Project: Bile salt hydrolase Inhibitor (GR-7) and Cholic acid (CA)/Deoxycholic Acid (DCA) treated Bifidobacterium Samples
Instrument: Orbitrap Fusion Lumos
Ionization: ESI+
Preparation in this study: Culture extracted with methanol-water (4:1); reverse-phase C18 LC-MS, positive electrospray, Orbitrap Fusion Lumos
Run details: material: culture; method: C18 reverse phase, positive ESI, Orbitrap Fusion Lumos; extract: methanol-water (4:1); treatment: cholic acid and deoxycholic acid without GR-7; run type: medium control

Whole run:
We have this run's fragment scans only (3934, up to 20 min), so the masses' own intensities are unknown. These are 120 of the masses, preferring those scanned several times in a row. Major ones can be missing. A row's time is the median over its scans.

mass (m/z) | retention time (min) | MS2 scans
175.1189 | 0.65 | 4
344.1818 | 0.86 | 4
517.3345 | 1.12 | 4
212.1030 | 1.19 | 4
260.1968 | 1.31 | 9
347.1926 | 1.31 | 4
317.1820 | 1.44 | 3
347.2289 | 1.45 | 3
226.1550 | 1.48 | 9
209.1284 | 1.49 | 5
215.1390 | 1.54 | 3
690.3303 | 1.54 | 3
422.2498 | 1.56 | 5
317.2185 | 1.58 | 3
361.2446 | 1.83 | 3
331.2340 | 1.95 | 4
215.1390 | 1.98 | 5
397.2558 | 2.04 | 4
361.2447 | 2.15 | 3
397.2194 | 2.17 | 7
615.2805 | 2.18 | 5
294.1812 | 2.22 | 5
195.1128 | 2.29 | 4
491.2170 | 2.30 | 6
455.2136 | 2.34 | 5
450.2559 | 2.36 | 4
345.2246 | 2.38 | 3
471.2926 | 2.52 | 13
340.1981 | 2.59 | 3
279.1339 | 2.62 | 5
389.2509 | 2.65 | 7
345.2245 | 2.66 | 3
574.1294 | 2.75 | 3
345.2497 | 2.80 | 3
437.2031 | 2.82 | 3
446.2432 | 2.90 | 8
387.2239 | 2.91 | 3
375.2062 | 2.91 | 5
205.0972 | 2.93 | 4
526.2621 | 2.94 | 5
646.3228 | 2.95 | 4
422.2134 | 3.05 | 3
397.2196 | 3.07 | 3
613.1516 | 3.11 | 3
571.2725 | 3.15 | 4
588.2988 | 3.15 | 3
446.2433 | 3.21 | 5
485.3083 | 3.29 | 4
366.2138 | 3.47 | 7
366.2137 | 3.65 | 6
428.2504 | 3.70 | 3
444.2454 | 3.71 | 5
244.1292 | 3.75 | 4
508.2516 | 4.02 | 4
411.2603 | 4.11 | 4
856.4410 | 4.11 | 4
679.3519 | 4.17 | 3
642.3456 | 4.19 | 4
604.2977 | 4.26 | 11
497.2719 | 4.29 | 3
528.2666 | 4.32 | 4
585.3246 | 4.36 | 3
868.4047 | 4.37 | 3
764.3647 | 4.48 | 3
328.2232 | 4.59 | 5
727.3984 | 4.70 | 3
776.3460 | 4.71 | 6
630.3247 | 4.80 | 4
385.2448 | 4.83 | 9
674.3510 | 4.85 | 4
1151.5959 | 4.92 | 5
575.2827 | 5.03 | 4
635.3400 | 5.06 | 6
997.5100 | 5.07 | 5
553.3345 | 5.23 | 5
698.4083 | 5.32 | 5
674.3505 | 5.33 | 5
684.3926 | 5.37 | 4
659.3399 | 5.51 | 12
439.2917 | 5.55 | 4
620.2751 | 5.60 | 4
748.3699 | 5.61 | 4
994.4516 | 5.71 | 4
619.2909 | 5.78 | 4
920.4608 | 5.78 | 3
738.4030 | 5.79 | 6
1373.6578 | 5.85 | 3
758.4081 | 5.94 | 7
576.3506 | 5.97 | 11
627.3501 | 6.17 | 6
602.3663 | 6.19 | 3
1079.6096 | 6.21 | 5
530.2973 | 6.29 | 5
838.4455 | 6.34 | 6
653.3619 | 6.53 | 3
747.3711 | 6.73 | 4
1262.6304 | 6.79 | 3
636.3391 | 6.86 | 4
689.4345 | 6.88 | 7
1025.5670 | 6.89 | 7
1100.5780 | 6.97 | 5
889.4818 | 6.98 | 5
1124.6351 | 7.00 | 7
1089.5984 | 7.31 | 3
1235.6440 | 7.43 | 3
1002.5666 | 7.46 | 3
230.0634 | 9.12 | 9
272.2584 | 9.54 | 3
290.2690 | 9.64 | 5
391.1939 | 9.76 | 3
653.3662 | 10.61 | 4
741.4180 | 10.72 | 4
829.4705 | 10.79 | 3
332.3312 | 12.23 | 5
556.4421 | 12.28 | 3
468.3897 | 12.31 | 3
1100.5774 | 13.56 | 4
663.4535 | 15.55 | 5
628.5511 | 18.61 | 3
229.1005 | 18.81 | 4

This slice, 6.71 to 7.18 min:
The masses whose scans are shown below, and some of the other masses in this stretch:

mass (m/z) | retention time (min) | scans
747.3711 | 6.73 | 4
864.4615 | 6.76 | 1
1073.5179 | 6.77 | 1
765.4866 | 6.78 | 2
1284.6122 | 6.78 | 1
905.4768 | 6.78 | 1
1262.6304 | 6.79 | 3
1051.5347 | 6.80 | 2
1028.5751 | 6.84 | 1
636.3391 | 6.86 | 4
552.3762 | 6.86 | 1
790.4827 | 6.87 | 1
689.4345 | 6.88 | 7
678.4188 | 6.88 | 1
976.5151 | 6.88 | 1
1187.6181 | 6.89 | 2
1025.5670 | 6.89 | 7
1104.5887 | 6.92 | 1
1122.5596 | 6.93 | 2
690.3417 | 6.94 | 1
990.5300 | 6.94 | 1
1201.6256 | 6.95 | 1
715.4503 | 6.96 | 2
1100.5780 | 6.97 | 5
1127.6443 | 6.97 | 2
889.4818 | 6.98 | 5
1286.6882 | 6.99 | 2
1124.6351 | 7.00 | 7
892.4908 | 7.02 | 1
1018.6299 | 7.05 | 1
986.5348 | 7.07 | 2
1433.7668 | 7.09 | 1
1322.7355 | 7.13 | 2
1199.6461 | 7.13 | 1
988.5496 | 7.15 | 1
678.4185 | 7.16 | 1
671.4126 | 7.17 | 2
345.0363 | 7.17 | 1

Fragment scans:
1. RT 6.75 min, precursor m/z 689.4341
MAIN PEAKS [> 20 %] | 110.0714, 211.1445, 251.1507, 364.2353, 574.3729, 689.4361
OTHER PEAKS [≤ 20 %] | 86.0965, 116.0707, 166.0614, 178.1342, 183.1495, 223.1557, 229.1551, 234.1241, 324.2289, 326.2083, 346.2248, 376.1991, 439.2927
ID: Tentatively CC(C)CC(N)C(=O)NC(Cc1cnc[nH]1)C(=O)NC(CC(C)C)C(=O)N1CCCC1C(=O)NC(CC(C)C)C(=O)N1CCCC1C(=O)O or a related isomer (C34H56N8O7, [M+H]+). Class: Polypeptides.
Ranked candidates for C34H56N8O7 [M+H]+:
- CC(C)CC(N)C(=O)NC(Cc1cnc[nH]1)C(=O)NC(CC(C)C)C(=O)N1CCCC1C(=O)NC(CC(C)C)C(=O)N1CCCC1C(=O)O (0.37)
- something else (0.63)
Annotated peaks:
- 689.4361 precursor
- 439.2927 C23H35N8O+
- 364.2353 C20H32N2O4+•
- 326.2083 C17H24N7+
- 251.1507 C12H19N4O2+
- 234.1241 C12H16N3O2+
- 229.1551 C11H21N2O3+
- 223.1557 C11H19N4O+
- 211.1445 C11H19N2O2+
- 183.1495 C10H19N2O+
- 178.1342 C10H16N3+
- 166.0614 C7H8N3O2+
- 116.0707 C5H10NO2+
- 110.0714 C5H8N3+
- 86.0965 C5H12N+

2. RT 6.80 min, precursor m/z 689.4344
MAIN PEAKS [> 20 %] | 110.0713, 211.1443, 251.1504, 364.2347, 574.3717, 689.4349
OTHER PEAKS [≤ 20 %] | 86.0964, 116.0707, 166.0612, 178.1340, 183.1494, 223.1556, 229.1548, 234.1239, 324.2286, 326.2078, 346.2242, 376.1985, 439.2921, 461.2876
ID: Tentatively CC(C)CC(N)C(=O)NC(Cc1cnc[nH]1)C(=O)NC(CC(C)C)C(=O)N1CCCC1C(=O)NC(CC(C)C)C(=O)N1CCCC1C(=O)O or a related isomer (C34H56N8O7, [M+H]+). Class: Polypeptides.
Ranked candidates for C34H56N8O7 [M+H]+:
- CC(C)CC(N)C(=O)NC(Cc1cnc[nH]1)C(=O)NC(CC(C)C)C(=O)N1CCCC1C(=O)NC(CC(C)C)C(=O)N1CCCC1C(=O)O (0.37)
- something else (0.63)
Annotated peaks:
- 689.4349 precursor
- 574.3717 C29H48N7O5+
- 461.2876 C23H37N6O4+
- 376.1985 C18H26N5O4+
- 364.2347 C18H30N5O3+
- 346.2242 C18H28N5O2+
- 324.2286 C17H30N3O3+
- 251.1504 C12H19N4O2+
- 234.1239 C12H16N3O2+
- 229.1548 C11H21N2O3+
- 223.1556 C11H19N4O+
- 211.1443 C11H19N2O2+
- 183.1494 C10H19N2O+
- 178.1340 C10H16N3+
- 166.0612 C7H8N3O2+
- 116.0707 C5H10NO2+
- 110.0713 C5H8N3+
- 86.0964 C5H12N+

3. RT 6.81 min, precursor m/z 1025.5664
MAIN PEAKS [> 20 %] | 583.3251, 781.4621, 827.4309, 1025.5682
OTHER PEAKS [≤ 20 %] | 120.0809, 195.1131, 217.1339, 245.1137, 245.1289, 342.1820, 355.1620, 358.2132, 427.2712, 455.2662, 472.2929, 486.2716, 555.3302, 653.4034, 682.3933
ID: Ion formula probably C50H77N10O13+.
Annotated peaks:
- 1025.5682 precursor
- 358.2132 C20H28N3O3+
- 245.1289 C14H17N2O2+
- 217.1339 C13H17N2O+
- 195.1131 C10H15N2O2+
- 120.0809 C8H10N+

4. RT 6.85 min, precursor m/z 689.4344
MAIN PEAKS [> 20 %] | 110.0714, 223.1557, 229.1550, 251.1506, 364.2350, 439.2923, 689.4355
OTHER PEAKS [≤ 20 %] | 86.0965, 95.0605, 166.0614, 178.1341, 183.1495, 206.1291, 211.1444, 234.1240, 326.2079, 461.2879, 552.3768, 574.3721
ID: Tentatively CC(C)CC(N)C(=O)NC(Cc1cnc[nH]1)C(=O)NC(CC(C)C)C(=O)N1CCCC1C(=O)NC(CC(C)C)C(=O)N1CCCC1C(=O)O or a related isomer (C34H56N8O7, [M+H]+). Class: Polypeptides.
Ranked candidates for C34H56N8O7 [M+H]+:
- CC(C)CC(N)C(=O)NC(Cc1cnc[nH]1)C(=O)NC(CC(C)C)C(=O)N1CCCC1C(=O)NC(CC(C)C)C(=O)N1CCCC1C(=O)O (0.37)
- something else (0.63)
Annotated peaks:
- 689.4355 precursor
- 364.2350 C18H30N5O3+
- 251.1506 C12H19N4O2+
- 234.1240 C12H16N3O2+
- 229.1550 C11H21N2O3+
- 223.1557 C11H19N4O+
- 211.1444 C11H19N2O2+
- 206.1291 C11H16N3O+
- 183.1495 C10H19N2O+
- 178.1341 C10H16N3+
- 166.0614 C7H8N3O2+
- 110.0714 C5H8N3+
- 95.0605 C5H7N2+
- 86.0965 C5H12N+

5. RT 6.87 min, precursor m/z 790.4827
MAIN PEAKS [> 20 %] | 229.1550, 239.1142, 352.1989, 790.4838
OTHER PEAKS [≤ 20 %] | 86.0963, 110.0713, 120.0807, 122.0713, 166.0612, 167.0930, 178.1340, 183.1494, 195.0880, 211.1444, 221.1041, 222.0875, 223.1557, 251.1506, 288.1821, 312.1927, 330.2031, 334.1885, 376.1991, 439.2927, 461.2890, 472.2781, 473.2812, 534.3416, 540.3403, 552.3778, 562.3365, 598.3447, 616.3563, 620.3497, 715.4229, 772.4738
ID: By mass alone: 167.0930 C7H11N4O+, 122.0713 C6H8N3+, 120.0807 C8H10N+, 110.0713 C5H8N3+, 86.0963 C5H12N+.

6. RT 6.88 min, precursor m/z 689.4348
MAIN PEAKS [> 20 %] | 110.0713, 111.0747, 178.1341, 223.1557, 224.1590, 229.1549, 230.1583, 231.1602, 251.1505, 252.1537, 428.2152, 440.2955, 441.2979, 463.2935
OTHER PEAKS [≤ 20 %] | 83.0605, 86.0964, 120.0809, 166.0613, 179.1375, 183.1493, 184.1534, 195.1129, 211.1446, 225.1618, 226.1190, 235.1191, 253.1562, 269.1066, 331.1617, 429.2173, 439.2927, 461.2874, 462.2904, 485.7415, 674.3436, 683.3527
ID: Tentatively CC(C)CC(N)C(=O)NC(Cc1cnc[nH]1)C(=O)NC(CC(C)C)C(=O)N1CCCC1C(=O)NC(CC(C)C)C(=O)N1CCCC1C(=O)O or a related isomer (C34H56N8O7, [M+H]+).
Annotated peaks:
- 462.2904 C18H38N8O6+•
- 461.2874 C23H37N6O4+
- 441.2979 C24H37N6O2+
- 439.2927 C23H35N8O+
- 428.2152 C21H28N6O4+•
- 269.1066 C19H13N2+
- 251.1505 C12H19N4O2+
- 235.1191 C11H15N4O2+
- 229.1549 C11H21N2O3+
- 226.1190 C10H16N3O3+
- 223.1557 C11H19N4O+
- 211.1446 C11H19N2O2+
- 195.1129 C10H15N2O2+
- 183.1493 C10H19N2O+
- 178.1341 C10H16N3+
- 166.0613 C7H8N3O2+
- 120.0809 C8H10N+
- 110.0713 C5H8N3+
- 86.0964 C5H12N+
- 83.0605 C4H7N2+

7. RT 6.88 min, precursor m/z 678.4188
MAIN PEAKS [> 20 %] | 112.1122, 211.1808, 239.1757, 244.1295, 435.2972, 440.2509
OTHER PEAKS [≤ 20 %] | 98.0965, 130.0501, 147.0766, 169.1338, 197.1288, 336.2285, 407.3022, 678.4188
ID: Ion formula probably C33H56N7O8+.
Annotated peaks:
- 678.4188 precursor
- 440.2509 C20H34N5O6+
- 435.2972 C23H39N4O4+
- 407.3022 C22H39N4O3+
- 336.2285 C18H30N3O3+
- 239.1757 C13H23N2O2+
- 211.1808 C12H23N2O+
- 197.1288 C10H17N2O2+
- 169.1338 C9H17N2O+
- 147.0766 C5H11N2O3+
- 130.0501 C5H8NO3+
- 112.1122 C7H14N+
- 98.0965 C6H12N+

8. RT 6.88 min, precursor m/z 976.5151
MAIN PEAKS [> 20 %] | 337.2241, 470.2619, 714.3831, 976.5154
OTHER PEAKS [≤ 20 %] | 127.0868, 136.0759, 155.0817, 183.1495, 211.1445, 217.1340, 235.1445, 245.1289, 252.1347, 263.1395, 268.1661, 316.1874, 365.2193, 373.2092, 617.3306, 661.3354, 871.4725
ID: Likely formula C49H69N9O12 ([M+H]+, ion C49H70N9O12+).
Annotated peaks:
- 976.5154 precursor
- 373.2092 C17H25N8O2+
- 365.2193 C19H25N8+
- 337.2241 C17H29N4O3+
- 268.1661 C13H22N3O3+
- 263.1395 C14H19N2O3+
- 252.1347 C12H18N3O3+
- 245.1289 C14H17N2O2+
- 235.1445 C13H19N2O2+
- 217.1340 C13H17N2O+
- 211.1445 C11H19N2O2+
- 183.1495 C10H19N2O+
- 155.0817 C7H11N2O2+
- 136.0759 C8H10NO+
- 127.0868 C6H11N2O+

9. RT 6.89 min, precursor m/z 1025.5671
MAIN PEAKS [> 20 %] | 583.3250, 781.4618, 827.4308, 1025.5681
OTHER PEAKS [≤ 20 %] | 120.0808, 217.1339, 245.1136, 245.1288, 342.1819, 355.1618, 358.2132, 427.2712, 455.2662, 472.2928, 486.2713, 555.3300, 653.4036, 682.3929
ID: Ion formula probably C50H77N10O13+.
Annotated peaks:
- 1025.5681 precursor
- 358.2132 C20H28N3O3+
- 342.1819 C19H24N3O3+
- 245.1288 C14H17N2O2+
- 217.1339 C13H17N2O+
- 120.0808 C8H10N+

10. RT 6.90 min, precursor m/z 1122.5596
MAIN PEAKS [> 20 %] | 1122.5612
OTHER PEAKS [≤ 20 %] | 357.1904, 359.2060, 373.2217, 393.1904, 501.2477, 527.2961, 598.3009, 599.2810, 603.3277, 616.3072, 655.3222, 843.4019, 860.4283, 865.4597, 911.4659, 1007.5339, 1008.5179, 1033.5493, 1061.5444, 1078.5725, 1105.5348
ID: Likely formula C55H77N11O13 ([M+Na]+, ion C55H77N11NaO13+). This ion alone may not settle the call.
Annotated peaks:
- 1122.5612 precursor
- 1105.5348 C55H74N10NaO13+
- 1061.5444 C54H74N10NaO11+

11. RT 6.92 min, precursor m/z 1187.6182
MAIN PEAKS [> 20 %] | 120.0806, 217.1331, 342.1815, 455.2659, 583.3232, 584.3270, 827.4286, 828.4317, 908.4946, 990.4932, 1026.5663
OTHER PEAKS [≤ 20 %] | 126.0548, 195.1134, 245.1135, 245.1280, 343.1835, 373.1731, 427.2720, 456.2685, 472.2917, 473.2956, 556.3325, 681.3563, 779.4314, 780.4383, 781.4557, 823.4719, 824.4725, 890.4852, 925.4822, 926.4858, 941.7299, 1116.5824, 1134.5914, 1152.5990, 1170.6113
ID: By mass alone: 126.0548 C6H8NO2+, 120.0806 C8H10N+.

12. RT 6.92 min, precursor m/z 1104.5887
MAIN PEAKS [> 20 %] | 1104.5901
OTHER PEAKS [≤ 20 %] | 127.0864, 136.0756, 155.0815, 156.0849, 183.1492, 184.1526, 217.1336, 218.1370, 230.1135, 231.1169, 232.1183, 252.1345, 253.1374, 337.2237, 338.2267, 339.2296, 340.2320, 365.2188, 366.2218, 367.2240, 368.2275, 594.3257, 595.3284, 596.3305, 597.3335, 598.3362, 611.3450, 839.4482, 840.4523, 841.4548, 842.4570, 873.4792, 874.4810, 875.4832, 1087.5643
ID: By mass alone: 155.0815 C7H11N2O2+, 136.0756 C8H10NO+, 127.0864 C6H11N2O+.

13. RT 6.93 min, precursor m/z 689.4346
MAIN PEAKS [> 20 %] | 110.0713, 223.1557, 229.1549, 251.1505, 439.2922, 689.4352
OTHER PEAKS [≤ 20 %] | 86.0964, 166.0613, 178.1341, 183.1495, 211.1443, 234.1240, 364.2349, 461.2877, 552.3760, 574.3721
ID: Tentatively CC(C)CC(N)C(=O)NC(Cc1cnc[nH]1)C(=O)NC(CC(C)C)C(=O)N1CCCC1C(=O)NC(CC(C)C)C(=O)N1CCCC1C(=O)O or a related isomer (C34H56N8O7, [M+H]+). Class: Polypeptides.
Ranked candidates for C34H56N8O7 [M+H]+:
- CC(C)CC(N)C(=O)NC(Cc1cnc[nH]1)C(=O)NC(CC(C)C)C(=O)N1CCCC1C(=O)NC(CC(C)C)C(=O)N1CCCC1C(=O)O (0.37)
- something else (0.63)
Annotated peaks:
- 689.4352 precursor
- 552.3760 C28H50N5O6+
- 461.2877 C23H37N6O4+
- 364.2349 C18H30N5O3+
- 251.1505 C12H19N4O2+
- 234.1240 C12H16N3O2+
- 229.1549 C11H21N2O3+
- 223.1557 C11H19N4O+
- 211.1443 C11H19N2O2+
- 183.1495 C10H19N2O+
- 178.1341 C10H16N3+
- 166.0613 C7H8N3O2+
- 110.0713 C5H8N3+
- 86.0964 C5H12N+

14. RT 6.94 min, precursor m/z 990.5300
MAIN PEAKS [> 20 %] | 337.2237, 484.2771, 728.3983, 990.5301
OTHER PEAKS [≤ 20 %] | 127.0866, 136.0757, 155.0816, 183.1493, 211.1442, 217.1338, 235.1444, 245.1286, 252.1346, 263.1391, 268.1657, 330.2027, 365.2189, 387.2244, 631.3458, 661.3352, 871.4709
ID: Likely formula C50H71N9O12 ([M+H]+, ion C50H72N9O12+).
Annotated peaks:
- 990.5301 precursor
- 871.4709 C46H63N8O9+
- 337.2237 C17H29N4O3+
- 268.1657 C13H22N3O3+
- 263.1391 C14H19N2O3+
- 252.1346 C12H18N3O3+
- 245.1286 C14H17N2O2+
- 235.1444 C13H19N2O2+
- 217.1338 C13H17N2O+
- 211.1442 C11H19N2O2+
- 183.1493 C10H19N2O+
- 155.0816 C7H11N2O2+
- 136.0757 C8H10NO+
- 127.0866 C6H11N2O+

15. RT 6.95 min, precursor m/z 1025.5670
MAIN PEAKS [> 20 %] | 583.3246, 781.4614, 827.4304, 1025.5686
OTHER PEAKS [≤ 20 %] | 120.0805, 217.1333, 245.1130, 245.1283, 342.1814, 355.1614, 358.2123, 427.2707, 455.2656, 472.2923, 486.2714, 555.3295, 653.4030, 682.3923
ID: Ion formula probably C50H77N10O13+.
Annotated peaks:
- 1025.5686 precursor
- 427.2707 C24H35N4O3+
- 358.2123 C20H28N3O3+
- 342.1814 C19H24N3O3+
- 245.1283 C14H17N2O2+
- 245.1130 C10H17N2O5+
- 217.1333 C13H17N2O+
- 120.0805 C8H10N+

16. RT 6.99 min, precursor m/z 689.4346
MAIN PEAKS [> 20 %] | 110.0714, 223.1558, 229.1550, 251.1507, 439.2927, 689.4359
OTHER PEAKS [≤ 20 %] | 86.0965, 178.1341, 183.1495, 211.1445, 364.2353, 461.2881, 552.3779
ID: Tentatively CC(C)CC(N)C(=O)NC(Cc1cnc[nH]1)C(=O)NC(CC(C)C)C(=O)N1CCCC1C(=O)NC(CC(C)C)C(=O)N1CCCC1C(=O)O or a related isomer (C34H56N8O7, [M+H]+). Class: Polypeptides.
Ranked candidates for C34H56N8O7 [M+H]+:
- CC(C)CC(N)C(=O)NC(Cc1cnc[nH]1)C(=O)NC(CC(C)C)C(=O)N1CCCC1C(=O)NC(CC(C)C)C(=O)N1CCCC1C(=O)O (0.37)
- something else (0.63)
Annotated peaks:
- 689.4359 precursor
- 439.2927 C23H35N8O+
- 364.2353 C20H32N2O4+•
- 251.1507 C12H19N4O2+
- 229.1550 C11H21N2O3+
- 223.1558 C11H19N4O+
- 211.1445 C11H19N2O2+
- 183.1495 C10H19N2O+
- 178.1341 C10H16N3+
- 110.0714 C5H8N3+
- 86.0965 C5H12N+

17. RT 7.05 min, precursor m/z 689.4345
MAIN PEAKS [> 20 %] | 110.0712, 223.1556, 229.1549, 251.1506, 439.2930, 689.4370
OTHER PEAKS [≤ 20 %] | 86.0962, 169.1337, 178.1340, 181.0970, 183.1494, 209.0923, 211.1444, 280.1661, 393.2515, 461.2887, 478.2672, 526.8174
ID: Likely formula C34H56N8O7 ([M+H]+, ion C34H57N8O7+).
Ranked candidates for C34H56N8O7 [M+H]+:
- CC(C)CC(NC(=O)C1CCCN1C(=O)C(CC(C)C)NC(=O)C1CCCN1C(=O)C(CC(C)C)NC(=O)C(N)Cc1cnc[nH]1)C(=O)O (0.28)
- something else (0.72)
Annotated peaks:
- 689.4370 precursor
- 461.2887 C27H41O6+
- 439.2930 C23H35N8O+
- 393.2515 C21H29N8+
- 280.1661 C14H22N3O3+
- 251.1506 C12H19N4O2+
- 229.1549 C11H21N2O3+
- 223.1556 C11H19N4O+
- 211.1444 C11H19N2O2+
- 209.0923 C10H13N2O3+
- 183.1494 C10H19N2O+
- 181.0970 C9H13N2O2+
- 178.1340 C10H16N3+
- 169.1337 C9H17N2O+
- 110.0712 C5H8N3+
- 86.0962 C5H12N+

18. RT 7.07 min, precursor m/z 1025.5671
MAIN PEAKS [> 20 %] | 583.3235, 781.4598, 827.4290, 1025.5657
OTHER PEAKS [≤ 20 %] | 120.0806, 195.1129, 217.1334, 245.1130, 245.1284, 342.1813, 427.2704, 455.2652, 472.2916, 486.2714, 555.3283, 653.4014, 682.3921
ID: Ion formula probably C50H77N10O13+.
Annotated peaks:
- 1025.5657 precursor
- 827.4290 C40H59N8O11+
- 427.2704 C24H35N4O3+
- 342.1813 C19H24N3O3+
- 245.1284 C14H17N2O2+
- 245.1130 C10H17N2O5+
- 217.1334 C13H17N2O+
- 195.1129 C10H15N2O2+
- 120.0806 C8H10N+

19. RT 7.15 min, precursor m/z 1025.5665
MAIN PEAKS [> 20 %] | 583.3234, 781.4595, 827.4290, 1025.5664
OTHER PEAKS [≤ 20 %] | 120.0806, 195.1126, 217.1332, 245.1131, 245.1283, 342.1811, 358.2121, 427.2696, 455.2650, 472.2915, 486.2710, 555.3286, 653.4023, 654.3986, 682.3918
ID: Ion formula probably C50H77N10O13+.
Annotated peaks:
- 1025.5664 precursor
- 827.4290 C40H59N8O11+
- 358.2121 C20H28N3O3+
- 342.1811 C19H24N3O3+
- 245.1283 C14H17N2O2+
- 245.1131 C10H17N2O5+
- 217.1332 C13H17N2O+
- 195.1126 C10H15N2O2+
- 120.0806 C8H10N+

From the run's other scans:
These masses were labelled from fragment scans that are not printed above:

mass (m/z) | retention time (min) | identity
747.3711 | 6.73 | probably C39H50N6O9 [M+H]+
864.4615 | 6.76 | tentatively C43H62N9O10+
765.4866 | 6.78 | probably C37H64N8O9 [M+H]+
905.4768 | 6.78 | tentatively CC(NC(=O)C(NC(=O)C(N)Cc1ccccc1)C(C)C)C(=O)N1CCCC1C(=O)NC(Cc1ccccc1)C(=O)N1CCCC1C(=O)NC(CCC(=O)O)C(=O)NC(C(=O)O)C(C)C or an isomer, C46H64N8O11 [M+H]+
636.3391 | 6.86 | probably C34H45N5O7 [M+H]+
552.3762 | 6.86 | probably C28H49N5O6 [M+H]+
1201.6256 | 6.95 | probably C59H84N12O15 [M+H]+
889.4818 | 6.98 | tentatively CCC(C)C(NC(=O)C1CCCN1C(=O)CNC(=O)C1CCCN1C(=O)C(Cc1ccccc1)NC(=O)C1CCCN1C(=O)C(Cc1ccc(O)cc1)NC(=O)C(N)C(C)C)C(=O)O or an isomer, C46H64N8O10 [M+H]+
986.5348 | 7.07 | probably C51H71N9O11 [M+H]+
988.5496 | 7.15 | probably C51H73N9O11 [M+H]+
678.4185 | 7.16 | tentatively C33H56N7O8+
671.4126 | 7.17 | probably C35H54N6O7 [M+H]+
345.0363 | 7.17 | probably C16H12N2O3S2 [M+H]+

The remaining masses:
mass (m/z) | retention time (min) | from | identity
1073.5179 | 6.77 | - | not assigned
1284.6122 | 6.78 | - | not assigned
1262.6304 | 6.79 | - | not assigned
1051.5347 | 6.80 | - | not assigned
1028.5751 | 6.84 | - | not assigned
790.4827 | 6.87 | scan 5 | not assigned
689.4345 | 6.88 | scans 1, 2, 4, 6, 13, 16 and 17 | tentatively CC(C)CC(N)C(=O)NC(Cc1cnc[nH]1)C(=O)NC(CC(C)C)C(=O)N1CCCC1C(=O)NC(CC(C)C)C(=O)N1CCCC1C(=O)O or an isomer, C34H56N8O7 [M+H]+
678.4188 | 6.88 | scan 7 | tentatively C33H56N7O8+
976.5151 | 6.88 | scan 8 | probably C49H69N9O12 [M+H]+
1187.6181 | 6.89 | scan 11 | not assigned
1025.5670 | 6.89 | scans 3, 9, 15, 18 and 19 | tentatively C50H77N10O13+
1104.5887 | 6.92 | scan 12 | not assigned
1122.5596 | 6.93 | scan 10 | probably C55H77N11O13 [M+Na]+
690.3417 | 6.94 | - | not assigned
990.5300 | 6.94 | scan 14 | probably C50H71N9O12 [M+H]+
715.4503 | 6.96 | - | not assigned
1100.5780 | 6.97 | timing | probably [M+H]+ of the molecule that gives 1122.5596 (C55H77N11O13)
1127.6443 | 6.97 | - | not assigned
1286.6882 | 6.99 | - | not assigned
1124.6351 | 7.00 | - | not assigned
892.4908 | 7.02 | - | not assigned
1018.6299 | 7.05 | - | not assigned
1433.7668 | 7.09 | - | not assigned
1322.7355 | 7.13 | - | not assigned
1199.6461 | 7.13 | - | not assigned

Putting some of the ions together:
- At 6.93 min, 2 masses probably come from one molecule, C55H77N11O13: 1122.5596 [M+Na]+ and 1100.5780 [M+H]+.